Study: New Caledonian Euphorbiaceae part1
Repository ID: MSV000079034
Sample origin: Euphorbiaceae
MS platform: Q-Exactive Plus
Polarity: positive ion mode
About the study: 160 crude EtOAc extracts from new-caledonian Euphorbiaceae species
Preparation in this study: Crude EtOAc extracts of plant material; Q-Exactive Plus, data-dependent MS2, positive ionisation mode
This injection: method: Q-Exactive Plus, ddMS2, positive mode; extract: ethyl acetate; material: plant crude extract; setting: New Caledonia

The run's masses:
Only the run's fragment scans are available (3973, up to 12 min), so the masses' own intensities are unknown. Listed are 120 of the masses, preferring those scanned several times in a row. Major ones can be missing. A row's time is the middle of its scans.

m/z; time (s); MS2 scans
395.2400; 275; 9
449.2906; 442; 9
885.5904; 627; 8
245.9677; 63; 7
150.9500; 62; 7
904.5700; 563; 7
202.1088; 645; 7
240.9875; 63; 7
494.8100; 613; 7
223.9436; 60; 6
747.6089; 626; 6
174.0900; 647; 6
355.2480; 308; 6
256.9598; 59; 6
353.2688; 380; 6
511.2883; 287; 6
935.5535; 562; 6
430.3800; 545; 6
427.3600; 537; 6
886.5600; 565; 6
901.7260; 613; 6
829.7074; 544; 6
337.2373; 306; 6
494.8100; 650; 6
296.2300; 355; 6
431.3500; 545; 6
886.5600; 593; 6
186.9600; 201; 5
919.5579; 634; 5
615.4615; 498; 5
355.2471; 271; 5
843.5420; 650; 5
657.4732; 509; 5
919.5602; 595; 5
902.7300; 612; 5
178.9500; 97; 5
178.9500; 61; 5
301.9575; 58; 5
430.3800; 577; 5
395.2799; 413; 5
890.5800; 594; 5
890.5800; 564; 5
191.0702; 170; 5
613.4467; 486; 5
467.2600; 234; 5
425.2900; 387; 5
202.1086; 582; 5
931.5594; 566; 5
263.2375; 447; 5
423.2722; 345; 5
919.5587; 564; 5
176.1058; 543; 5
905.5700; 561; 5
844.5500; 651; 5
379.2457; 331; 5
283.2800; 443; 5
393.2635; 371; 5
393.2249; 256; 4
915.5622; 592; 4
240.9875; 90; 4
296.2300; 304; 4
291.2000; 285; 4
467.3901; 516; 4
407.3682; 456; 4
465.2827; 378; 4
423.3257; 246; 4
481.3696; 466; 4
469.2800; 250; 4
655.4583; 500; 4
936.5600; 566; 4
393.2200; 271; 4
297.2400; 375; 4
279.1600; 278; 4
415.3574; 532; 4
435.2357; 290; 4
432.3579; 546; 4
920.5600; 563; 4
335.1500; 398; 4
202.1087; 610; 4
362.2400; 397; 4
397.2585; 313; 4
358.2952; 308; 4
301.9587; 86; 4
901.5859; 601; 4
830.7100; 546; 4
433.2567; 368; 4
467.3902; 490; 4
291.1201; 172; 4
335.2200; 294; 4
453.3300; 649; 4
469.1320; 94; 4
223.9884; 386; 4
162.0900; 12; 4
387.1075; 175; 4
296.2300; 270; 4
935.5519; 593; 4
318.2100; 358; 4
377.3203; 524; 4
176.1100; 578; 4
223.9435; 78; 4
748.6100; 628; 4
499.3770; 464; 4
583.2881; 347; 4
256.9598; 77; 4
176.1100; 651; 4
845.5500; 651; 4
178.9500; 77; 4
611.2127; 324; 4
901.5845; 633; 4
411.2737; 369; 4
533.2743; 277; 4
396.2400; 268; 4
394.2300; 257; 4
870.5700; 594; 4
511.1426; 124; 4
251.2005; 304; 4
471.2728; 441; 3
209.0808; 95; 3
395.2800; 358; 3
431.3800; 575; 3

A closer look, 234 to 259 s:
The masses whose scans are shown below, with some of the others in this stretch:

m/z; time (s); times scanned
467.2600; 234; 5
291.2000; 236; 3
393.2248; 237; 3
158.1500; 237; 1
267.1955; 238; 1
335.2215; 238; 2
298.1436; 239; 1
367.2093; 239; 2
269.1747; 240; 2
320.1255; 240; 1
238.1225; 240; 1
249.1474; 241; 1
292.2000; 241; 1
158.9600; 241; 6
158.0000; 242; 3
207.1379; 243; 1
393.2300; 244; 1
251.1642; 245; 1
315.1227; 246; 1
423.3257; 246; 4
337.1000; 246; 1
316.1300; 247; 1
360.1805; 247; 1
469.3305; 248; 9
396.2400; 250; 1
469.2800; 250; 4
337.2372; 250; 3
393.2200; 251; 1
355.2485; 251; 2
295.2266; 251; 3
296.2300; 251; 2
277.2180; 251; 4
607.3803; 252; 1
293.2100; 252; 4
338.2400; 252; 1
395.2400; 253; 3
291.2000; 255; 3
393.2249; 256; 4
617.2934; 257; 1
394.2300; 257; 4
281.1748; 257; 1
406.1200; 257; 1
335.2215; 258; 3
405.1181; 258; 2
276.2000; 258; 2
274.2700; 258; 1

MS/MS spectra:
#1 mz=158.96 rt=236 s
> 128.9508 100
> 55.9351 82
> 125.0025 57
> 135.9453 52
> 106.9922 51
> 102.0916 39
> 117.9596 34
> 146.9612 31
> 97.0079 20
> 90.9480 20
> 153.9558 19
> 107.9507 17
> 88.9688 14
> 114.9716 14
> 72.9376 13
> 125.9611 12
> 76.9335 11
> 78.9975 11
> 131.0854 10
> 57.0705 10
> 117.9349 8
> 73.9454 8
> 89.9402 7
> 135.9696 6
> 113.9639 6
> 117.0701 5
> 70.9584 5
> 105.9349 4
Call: Reads as inorganic or metal-containing ion. (p = 0.80)

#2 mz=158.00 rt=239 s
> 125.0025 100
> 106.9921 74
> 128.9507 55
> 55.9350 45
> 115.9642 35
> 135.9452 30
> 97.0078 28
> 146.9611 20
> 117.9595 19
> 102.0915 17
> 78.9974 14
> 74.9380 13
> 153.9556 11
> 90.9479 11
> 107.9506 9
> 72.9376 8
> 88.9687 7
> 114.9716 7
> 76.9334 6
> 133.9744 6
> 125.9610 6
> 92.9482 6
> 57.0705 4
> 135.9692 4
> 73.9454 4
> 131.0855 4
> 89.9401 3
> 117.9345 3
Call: Reads as inorganic or metal-containing ion. (p = 0.80)

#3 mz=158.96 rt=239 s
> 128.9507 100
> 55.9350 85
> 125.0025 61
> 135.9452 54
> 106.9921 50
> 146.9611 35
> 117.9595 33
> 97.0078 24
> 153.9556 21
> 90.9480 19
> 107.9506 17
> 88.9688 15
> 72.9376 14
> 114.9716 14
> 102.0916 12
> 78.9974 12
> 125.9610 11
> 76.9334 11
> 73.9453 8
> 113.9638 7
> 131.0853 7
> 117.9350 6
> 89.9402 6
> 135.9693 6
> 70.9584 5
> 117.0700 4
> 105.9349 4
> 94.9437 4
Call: Reads as inorganic or metal-containing ion. (p = 0.80)

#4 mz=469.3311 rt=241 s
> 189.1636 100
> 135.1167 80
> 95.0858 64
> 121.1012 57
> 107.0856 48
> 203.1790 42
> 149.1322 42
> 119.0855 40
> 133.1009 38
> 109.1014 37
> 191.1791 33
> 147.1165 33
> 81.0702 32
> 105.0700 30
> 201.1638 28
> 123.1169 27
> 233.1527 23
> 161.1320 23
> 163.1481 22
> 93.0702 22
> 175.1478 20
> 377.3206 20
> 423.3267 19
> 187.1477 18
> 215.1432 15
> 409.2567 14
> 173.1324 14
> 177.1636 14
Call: Level 3: C30H44O4 | [M+H]+ | CC1(C(=O)O)CCC2(C)CCC3(C)C(=C2C1)CC(=O)C1C2(C)CCC(=O)C(C)(C)C2CCC13C or isomer.
Assigned peaks:
81.0702: C6H9+
93.0702: C7H9+
95.0858: C7H11+
105.0700: C8H9+
107.0856: C8H11+
109.1014: C8H13+
119.0855: C9H11+
123.1169: C9H15+
149.1322: C11H17+
161.1320: C12H17+
163.1481: C12H19+
173.1324: C13H17+
175.1478: C13H19+
177.1636: C13H21+
187.1477: C14H19+
189.1636: C14H21+
215.1432: C15H19O+
423.3267: C29H43O2+

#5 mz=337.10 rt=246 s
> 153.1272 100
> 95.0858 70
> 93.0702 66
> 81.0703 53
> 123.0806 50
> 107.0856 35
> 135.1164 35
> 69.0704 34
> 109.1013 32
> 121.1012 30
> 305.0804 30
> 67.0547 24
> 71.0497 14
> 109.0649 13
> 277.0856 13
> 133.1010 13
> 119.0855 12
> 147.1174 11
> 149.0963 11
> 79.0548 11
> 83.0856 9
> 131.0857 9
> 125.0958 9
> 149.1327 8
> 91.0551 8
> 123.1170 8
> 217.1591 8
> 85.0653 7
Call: Small ions: 131.0857 C10H11+, 123.1170 C9H15+, 119.0855 C9H11+, 109.1013 C8H13+, 107.0856 C8H11+, 95.0858 C7H11+, 93.0702 C7H9+, 91.0551 C7H7+, 85.0653 C5H9O+, 83.0856 C6H11+, 81.0703 C6H9+, 79.0548 C6H7+, 71.0497 C4H7O+, 69.0704 C5H9+, 67.0547 C5H7+.

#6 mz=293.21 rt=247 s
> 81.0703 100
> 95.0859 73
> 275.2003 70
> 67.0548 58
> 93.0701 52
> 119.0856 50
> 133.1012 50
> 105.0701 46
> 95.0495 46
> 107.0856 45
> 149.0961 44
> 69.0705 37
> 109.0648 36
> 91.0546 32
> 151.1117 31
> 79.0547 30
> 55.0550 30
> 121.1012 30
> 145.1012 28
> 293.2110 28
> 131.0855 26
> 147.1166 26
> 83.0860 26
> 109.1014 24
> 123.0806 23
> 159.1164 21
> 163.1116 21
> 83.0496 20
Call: Lipid FA 18:3;O2 (C18H30O4, [M+H-H2O]+), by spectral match. Only the carbons, unsaturation and extra oxygens of the chain are known. Class: fatty acid.
Assigned peaks:
55.0550: C4H7+
67.0548: C5H7+
69.0705: C5H9+
79.0547: C6H7+
81.0703: C6H9+
83.0496: C5H7O+
83.0860: C6H11+
91.0546: C7H7+
93.0701: C7H9+
95.0495: C6H7O+
95.0859: C7H11+
105.0701: C8H9+
107.0856: C8H11+
109.0648: C7H9O+
109.1014: C8H13+
119.0856: C9H11+
123.0806: C8H11O+
131.0855: C10H11+
145.1012: C11H13+
149.0961: C10H13O+
151.1117: C10H15O+
159.1164: C12H15+
163.1116: C11H15O+
275.2003: C18H27O2+
293.2110: C18H29O3+ (precursor)

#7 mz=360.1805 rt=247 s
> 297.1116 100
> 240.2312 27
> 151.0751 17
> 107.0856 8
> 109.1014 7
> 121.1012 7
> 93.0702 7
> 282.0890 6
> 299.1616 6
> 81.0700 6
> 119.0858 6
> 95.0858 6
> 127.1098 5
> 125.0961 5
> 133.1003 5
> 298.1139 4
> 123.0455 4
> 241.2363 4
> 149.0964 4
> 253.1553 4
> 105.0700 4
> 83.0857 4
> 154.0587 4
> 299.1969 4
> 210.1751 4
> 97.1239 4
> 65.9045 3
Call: Small ions: 119.0858 C9H11+, 109.1014 C8H13+, 107.0856 C8H11+, 95.0858 C7H11+, 93.0702 C7H9+, 81.0700 C6H9+.

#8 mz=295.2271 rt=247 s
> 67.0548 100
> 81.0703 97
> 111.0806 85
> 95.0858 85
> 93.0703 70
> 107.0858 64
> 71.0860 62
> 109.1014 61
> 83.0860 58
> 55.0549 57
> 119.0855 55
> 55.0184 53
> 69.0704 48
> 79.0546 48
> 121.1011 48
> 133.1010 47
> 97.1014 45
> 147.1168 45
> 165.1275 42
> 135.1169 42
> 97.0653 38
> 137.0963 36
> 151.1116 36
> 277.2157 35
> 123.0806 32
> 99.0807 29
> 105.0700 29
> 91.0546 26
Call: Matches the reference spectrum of FA 18:3;O: C18H30O3, ion [M+H]+. Only the carbons, unsaturation and extra oxygens of the chain are known. Compound class: fatty acid.
Assigned peaks:
55.0549: C4H7+
67.0548: C5H7+
69.0704: C5H9+
71.0860: C5H11+
79.0546: C6H7+
81.0703: C6H9+
83.0860: C6H11+
91.0546: C7H7+
93.0703: C7H9+
95.0858: C7H11+
97.0653: C6H9O+
97.1014: C7H13+
99.0807: C6H11O+
105.0700: C8H9+
107.0858: C8H11+
109.1014: C8H13+
119.0855: C9H11+
123.0806: C8H11O+
137.0963: C9H13O+
151.1116: C10H15O+
165.1275: C11H17O+
277.2157: C18H29O2+

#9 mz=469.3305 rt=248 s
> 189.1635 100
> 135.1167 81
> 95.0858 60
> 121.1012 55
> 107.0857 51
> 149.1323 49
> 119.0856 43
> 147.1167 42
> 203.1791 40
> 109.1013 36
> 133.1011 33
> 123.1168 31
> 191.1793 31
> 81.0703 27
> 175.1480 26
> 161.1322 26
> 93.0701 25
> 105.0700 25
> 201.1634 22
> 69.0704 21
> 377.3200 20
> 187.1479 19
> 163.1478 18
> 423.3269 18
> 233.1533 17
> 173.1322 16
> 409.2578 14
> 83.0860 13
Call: [M+H]+ of C30H44O4; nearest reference C1(=O)CCC2(C)C(CCC3(C)C2C(=O)CC2=C4CC(C)(C(=O)O)CCC4(C)CCC23C)C1(C)C, or a close isomer.
Assigned peaks:
69.0704: C5H9+
81.0703: C6H9+
93.0701: C7H9+
95.0858: C7H11+
105.0700: C8H9+
107.0857: C8H11+
109.1013: C8H13+
119.0856: C9H11+
123.1168: C9H15+
149.1323: C11H17+
161.1322: C12H17+
163.1478: C12H19+
173.1322: C13H17+
175.1480: C13H19+
187.1479: C14H19+
189.1635: C14H21+
423.3269: C29H43O2+

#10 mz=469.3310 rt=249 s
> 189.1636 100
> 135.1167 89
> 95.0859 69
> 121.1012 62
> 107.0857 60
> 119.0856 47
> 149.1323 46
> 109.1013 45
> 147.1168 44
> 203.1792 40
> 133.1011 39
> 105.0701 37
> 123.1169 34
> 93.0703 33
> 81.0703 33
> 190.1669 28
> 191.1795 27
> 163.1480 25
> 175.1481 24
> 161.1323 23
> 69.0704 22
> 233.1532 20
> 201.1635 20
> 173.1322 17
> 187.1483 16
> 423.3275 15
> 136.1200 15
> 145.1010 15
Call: Level 3: C30H44O4 | [M+H]+ | CC1(C(=O)O)CCC2(C)CCC3(C)C(=C2C1)CC(=O)C1C2(C)CCC(=O)C(C)(C)C2CCC13C or isomer.
Assigned peaks:
69.0704: C5H9+
81.0703: C6H9+
93.0703: C7H9+
95.0859: C7H11+
105.0701: C8H9+
107.0857: C8H11+
109.1013: C8H13+
119.0856: C9H11+
123.1169: C9H15+
145.1010: C11H13+
149.1323: C11H17+
161.1323: C12H17+
163.1480: C12H19+
173.1322: C13H17+
175.1481: C13H19+
187.1483: C14H19+
189.1636: C14H21+
423.3275: C29H43O2+

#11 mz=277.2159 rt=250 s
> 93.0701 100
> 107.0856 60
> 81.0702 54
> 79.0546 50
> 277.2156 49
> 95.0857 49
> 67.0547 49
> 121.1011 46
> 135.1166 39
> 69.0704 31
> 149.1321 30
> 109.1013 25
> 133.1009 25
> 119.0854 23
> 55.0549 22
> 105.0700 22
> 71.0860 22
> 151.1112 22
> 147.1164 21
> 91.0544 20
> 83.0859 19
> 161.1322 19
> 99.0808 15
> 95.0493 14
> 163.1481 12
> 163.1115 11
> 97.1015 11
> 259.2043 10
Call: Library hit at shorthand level: FA 18:4 | C18H28O2 | [M+H]+. The chain is known only by its carbons and double bonds. (fatty acid).
Assigned peaks:
55.0549: C4H7+
67.0547: C5H7+
69.0704: C5H9+
71.0860: C5H11+
79.0546: C6H7+
81.0702: C6H9+
83.0859: C6H11+
91.0544: C7H7+
93.0701: C7H9+
95.0493: C6H7O+
95.0857: C7H11+
97.1015: C7H13+
99.0808: C6H11O+
105.0700: C8H9+
107.0856: C8H11+
109.1013: C8H13+
119.0854: C9H11+
149.1321: C11H17+
151.1112: C10H15O+
161.1322: C12H17+
163.1481: C12H19+
277.2156: C18H29O2+ (precursor)

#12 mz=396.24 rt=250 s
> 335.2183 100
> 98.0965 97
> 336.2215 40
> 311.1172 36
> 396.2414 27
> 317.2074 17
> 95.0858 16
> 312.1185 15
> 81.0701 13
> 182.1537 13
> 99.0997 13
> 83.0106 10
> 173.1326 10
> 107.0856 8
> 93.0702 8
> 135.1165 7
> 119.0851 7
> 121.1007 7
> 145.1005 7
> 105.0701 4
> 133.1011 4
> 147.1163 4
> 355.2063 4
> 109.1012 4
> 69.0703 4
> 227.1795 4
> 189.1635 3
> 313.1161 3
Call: Small ions: 173.1326 C13H17+, 145.1005 C11H13+, 119.0851 C9H11+, 107.0856 C8H11+, 98.0965 C6H12N+, 95.0858 C7H11+, 93.0702 C7H9+, 81.0701 C6H9+.

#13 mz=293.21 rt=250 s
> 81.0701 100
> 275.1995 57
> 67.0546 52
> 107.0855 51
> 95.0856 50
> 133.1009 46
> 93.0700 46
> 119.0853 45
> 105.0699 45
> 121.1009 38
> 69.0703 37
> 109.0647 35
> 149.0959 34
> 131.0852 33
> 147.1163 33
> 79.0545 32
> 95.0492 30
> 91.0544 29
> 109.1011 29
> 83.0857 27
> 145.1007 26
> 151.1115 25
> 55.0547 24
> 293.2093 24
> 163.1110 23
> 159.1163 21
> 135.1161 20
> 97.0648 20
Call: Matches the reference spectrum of FA 18:3;O2: C18H30O4, ion [M+H-H2O]+. Only the carbons, unsaturation and extra oxygens of the chain are known. (fatty acid).
Assigned peaks:
55.0547: C4H7+
67.0546: C5H7+
69.0703: C5H9+
79.0545: C6H7+
81.0701: C6H9+
83.0857: C6H11+
91.0544: C7H7+
93.0700: C7H9+
95.0492: C6H7O+
95.0856: C7H11+
97.0648: C6H9O+
105.0699: C8H9+
107.0855: C8H11+
109.0647: C7H9O+
109.1011: C8H13+
119.0853: C9H11+
131.0852: C10H11+
145.1007: C11H13+
149.0959: C10H13O+
151.1115: C10H15O+
159.1163: C12H15+
163.1110: C11H15O+
275.1995: C18H27O2+
293.2093: C18H29O3+ (precursor)

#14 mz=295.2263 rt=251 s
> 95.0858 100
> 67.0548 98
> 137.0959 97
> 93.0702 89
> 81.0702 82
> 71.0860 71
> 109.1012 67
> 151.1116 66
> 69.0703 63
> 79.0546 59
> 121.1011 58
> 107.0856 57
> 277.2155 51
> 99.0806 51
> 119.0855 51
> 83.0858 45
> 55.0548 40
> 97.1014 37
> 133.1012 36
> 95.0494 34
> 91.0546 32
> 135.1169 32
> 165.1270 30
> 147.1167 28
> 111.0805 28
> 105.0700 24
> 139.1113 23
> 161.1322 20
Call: Lipid FA 18:3;O (C18H30O3, [M+H]+), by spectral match. The places of the oxygens and of any double bond are not determined. Belongs to fatty acid.
Assigned peaks:
55.0548: C4H7+
67.0548: C5H7+
69.0703: C5H9+
71.0860: C5H11+
79.0546: C6H7+
81.0702: C6H9+
83.0858: C6H11+
91.0546: C7H7+
93.0702: C7H9+
95.0494: C6H7O+
95.0858: C7H11+
97.1014: C7H13+
99.0806: C6H11O+
105.0700: C8H9+
107.0856: C8H11+
109.1012: C8H13+
119.0855: C9H11+
137.0959: C9H13O+
151.1116: C10H15O+
161.1322: C12H17+
165.1270: C11H17O+
277.2155: C18H29O2+

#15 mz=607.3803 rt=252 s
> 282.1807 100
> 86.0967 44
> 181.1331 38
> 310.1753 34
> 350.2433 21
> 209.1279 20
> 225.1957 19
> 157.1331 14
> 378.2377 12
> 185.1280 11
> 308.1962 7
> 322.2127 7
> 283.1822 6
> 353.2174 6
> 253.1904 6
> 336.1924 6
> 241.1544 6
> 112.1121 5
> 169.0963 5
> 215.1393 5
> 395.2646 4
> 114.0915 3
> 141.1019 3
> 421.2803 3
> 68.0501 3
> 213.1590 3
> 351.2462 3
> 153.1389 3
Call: Small ions: 112.1121 C7H14N+, 86.0967 C5H12N+. Commonly read as 86.0967 (leucine or isoleucine immonium), though other structures fit.

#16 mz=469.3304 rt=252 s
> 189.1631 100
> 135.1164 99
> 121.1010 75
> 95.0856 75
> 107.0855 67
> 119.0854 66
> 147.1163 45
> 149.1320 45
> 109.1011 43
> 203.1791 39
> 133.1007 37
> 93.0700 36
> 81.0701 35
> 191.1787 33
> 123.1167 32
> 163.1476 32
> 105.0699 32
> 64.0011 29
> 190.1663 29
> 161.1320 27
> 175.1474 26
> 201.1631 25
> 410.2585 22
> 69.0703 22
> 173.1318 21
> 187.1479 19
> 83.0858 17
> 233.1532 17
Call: C30H44O4, [M+H]+: C1CC2C(C)(C)C(=O)CCC2(C)C2C(=O)CC3=C4CC(C)(C(=O)O)CCC4(C)CCC3(C)C12C or an isomer (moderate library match).
Assigned peaks:
69.0703: C5H9+
81.0701: C6H9+
93.0700: C7H9+
95.0856: C7H11+
105.0699: C8H9+
107.0855: C8H11+
109.1011: C8H13+
119.0854: C9H11+
123.1167: C9H15+
149.1320: C11H17+
161.1320: C12H17+
163.1476: C12H19+
173.1318: C13H17+
175.1474: C13H19+
187.1479: C14H19+
189.1631: C14H21+

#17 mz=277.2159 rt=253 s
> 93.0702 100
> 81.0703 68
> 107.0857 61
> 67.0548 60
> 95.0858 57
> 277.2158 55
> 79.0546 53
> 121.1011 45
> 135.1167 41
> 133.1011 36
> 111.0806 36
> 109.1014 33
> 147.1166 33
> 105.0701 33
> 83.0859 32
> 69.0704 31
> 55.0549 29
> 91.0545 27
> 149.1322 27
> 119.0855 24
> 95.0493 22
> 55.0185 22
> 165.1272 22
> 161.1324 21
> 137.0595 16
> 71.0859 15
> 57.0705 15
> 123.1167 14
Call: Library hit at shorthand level: FA 18:4 | C18H28O2 | [M+H]+. Compound class: fatty acid.
Assigned peaks:
55.0185: C3H3O+
55.0549: C4H7+
57.0705: C4H9+
67.0548: C5H7+
69.0704: C5H9+
71.0859: C5H11+
79.0546: C6H7+
81.0703: C6H9+
83.0859: C6H11+
91.0545: C7H7+
93.0702: C7H9+
95.0493: C6H7O+
95.0858: C7H11+
105.0701: C8H9+
107.0857: C8H11+
109.1014: C8H13+
111.0806: C7H11O+
119.0855: C9H11+
123.1167: C9H15+
137.0595: C8H9O2+
149.1322: C11H17+
161.1324: C12H17+
165.1272: C11H17O+
277.2158: C18H29O2+ (precursor)

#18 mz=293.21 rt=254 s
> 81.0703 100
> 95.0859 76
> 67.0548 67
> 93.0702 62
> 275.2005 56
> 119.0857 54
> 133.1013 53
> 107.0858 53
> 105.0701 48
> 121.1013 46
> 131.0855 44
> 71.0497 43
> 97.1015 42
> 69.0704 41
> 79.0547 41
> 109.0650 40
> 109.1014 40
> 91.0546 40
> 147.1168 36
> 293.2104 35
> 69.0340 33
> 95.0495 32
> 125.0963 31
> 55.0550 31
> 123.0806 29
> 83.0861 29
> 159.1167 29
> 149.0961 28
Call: Lipid FA 18:3;O2 (C18H30O4, [M+H-H2O]+), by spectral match. The places of the oxygens and of any double bond are not determined. Class: fatty acid.
Assigned peaks:
55.0550: C4H7+
67.0548: C5H7+
69.0340: C4H5O+
69.0704: C5H9+
71.0497: C4H7O+
79.0547: C6H7+
81.0703: C6H9+
83.0861: C6H11+
91.0546: C7H7+
93.0702: C7H9+
95.0495: C6H7O+
95.0859: C7H11+
97.1015: C7H13+
105.0701: C8H9+
107.0858: C8H11+
109.0650: C7H9O+
109.1014: C8H13+
119.0857: C9H11+
123.0806: C8H11O+
125.0963: C8H13O+
131.0855: C10H11+
149.0961: C10H13O+
159.1167: C12H15+
275.2005: C18H27O2+
293.2104: C18H29O3+ (precursor)

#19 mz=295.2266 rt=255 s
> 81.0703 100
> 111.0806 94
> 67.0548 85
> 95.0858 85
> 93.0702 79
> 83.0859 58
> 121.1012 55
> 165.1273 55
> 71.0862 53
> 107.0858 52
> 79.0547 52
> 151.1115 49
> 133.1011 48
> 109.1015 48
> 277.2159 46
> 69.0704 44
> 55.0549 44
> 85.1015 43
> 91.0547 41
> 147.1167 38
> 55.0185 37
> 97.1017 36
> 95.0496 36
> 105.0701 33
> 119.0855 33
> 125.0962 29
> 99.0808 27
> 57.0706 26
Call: [M+H]+ of FA 18:3;O, C18H30O3; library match, given at the level the spectrum supports. Belongs to fatty acid.
Assigned peaks:
55.0549: C4H7+
57.0706: C4H9+
67.0548: C5H7+
69.0704: C5H9+
71.0862: C5H11+
79.0547: C6H7+
81.0703: C6H9+
83.0859: C6H11+
85.1015: C6H13+
91.0547: C7H7+
93.0702: C7H9+
95.0496: C6H7O+
95.0858: C7H11+
97.1017: C7H13+
99.0808: C6H11O+
105.0701: C8H9+
107.0858: C8H11+
109.1015: C8H13+
119.0855: C9H11+
125.0962: C8H13O+
151.1115: C10H15O+
165.1273: C11H17O+
277.2159: C18H29O2+

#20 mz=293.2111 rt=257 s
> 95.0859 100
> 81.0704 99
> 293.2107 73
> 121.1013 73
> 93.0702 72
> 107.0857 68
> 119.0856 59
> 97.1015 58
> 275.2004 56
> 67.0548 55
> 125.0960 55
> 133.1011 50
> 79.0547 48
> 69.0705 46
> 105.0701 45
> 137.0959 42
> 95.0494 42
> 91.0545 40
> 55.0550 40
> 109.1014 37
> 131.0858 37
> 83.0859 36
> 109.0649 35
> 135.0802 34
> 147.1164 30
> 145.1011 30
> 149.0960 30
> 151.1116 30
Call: C18H30O4, seen as [M+H-H2O]+: FA 18:3;O2. Only the carbons, unsaturation and extra oxygens of the chain are known. (fatty acid).
Assigned peaks:
55.0550: C4H7+
67.0548: C5H7+
69.0705: C5H9+
79.0547: C6H7+
81.0704: C6H9+
83.0859: C6H11+
91.0545: C7H7+
93.0702: C7H9+
95.0494: C6H7O+
95.0859: C7H11+
97.1015: C7H13+
105.0701: C8H9+
107.0857: C8H11+
109.0649: C7H9O+
109.1014: C8H13+
119.0856: C9H11+
125.0960: C8H13O+
131.0858: C10H11+
135.0802: C9H11O+
137.0959: C9H13O+
145.1011: C11H13+
149.0960: C10H13O+
151.1116: C10H15O+
275.2004: C18H27O2+
293.2107: C18H29O3+ (precursor)

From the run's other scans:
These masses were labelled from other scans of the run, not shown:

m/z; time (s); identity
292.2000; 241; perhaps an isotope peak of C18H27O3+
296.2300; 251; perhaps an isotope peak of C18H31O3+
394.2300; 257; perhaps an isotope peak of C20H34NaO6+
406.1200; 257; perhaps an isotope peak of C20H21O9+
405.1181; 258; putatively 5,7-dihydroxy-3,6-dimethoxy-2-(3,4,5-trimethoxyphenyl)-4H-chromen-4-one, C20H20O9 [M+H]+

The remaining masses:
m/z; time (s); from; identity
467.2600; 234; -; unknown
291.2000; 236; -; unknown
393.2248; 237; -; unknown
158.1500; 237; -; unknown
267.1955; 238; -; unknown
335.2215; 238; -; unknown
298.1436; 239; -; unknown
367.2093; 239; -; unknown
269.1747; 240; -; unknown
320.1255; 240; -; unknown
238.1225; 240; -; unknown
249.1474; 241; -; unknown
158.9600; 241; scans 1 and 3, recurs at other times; probably an inorganic or metal-containing ion (perhaps background, or a peak's tail)
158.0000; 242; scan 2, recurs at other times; probably an inorganic or metal-containing ion (perhaps background, or a peak's tail)
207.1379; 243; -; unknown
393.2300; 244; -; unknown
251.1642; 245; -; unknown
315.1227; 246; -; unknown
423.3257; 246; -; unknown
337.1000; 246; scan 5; unknown
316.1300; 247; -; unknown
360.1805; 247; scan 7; unknown
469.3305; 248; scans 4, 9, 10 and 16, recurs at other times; tentatively CC1(C(=O)O)CCC2(C)CCC3(C)C(=C2C1)CC(=O)C1C2(C)CCC(=O)C(C)(C)C2CCC13C or an isomer, C30H44O4 [M+H]+ (perhaps background, or a peak's tail)
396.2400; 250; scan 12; unknown
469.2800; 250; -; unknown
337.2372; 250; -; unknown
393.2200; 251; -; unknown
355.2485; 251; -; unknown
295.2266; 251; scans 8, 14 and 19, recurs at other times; putatively FA 18:3;O, C18H30O3 [M+H]+ (perhaps background, or a peak's tail)
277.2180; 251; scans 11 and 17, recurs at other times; putatively FA 18:4, C18H28O2 [M+H]+ (perhaps background, or a peak's tail)
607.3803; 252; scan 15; unknown
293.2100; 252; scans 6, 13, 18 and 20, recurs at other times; putatively FA 18:3;O2, C18H30O4 [M+H-H2O]+ (perhaps background, or a peak's tail)
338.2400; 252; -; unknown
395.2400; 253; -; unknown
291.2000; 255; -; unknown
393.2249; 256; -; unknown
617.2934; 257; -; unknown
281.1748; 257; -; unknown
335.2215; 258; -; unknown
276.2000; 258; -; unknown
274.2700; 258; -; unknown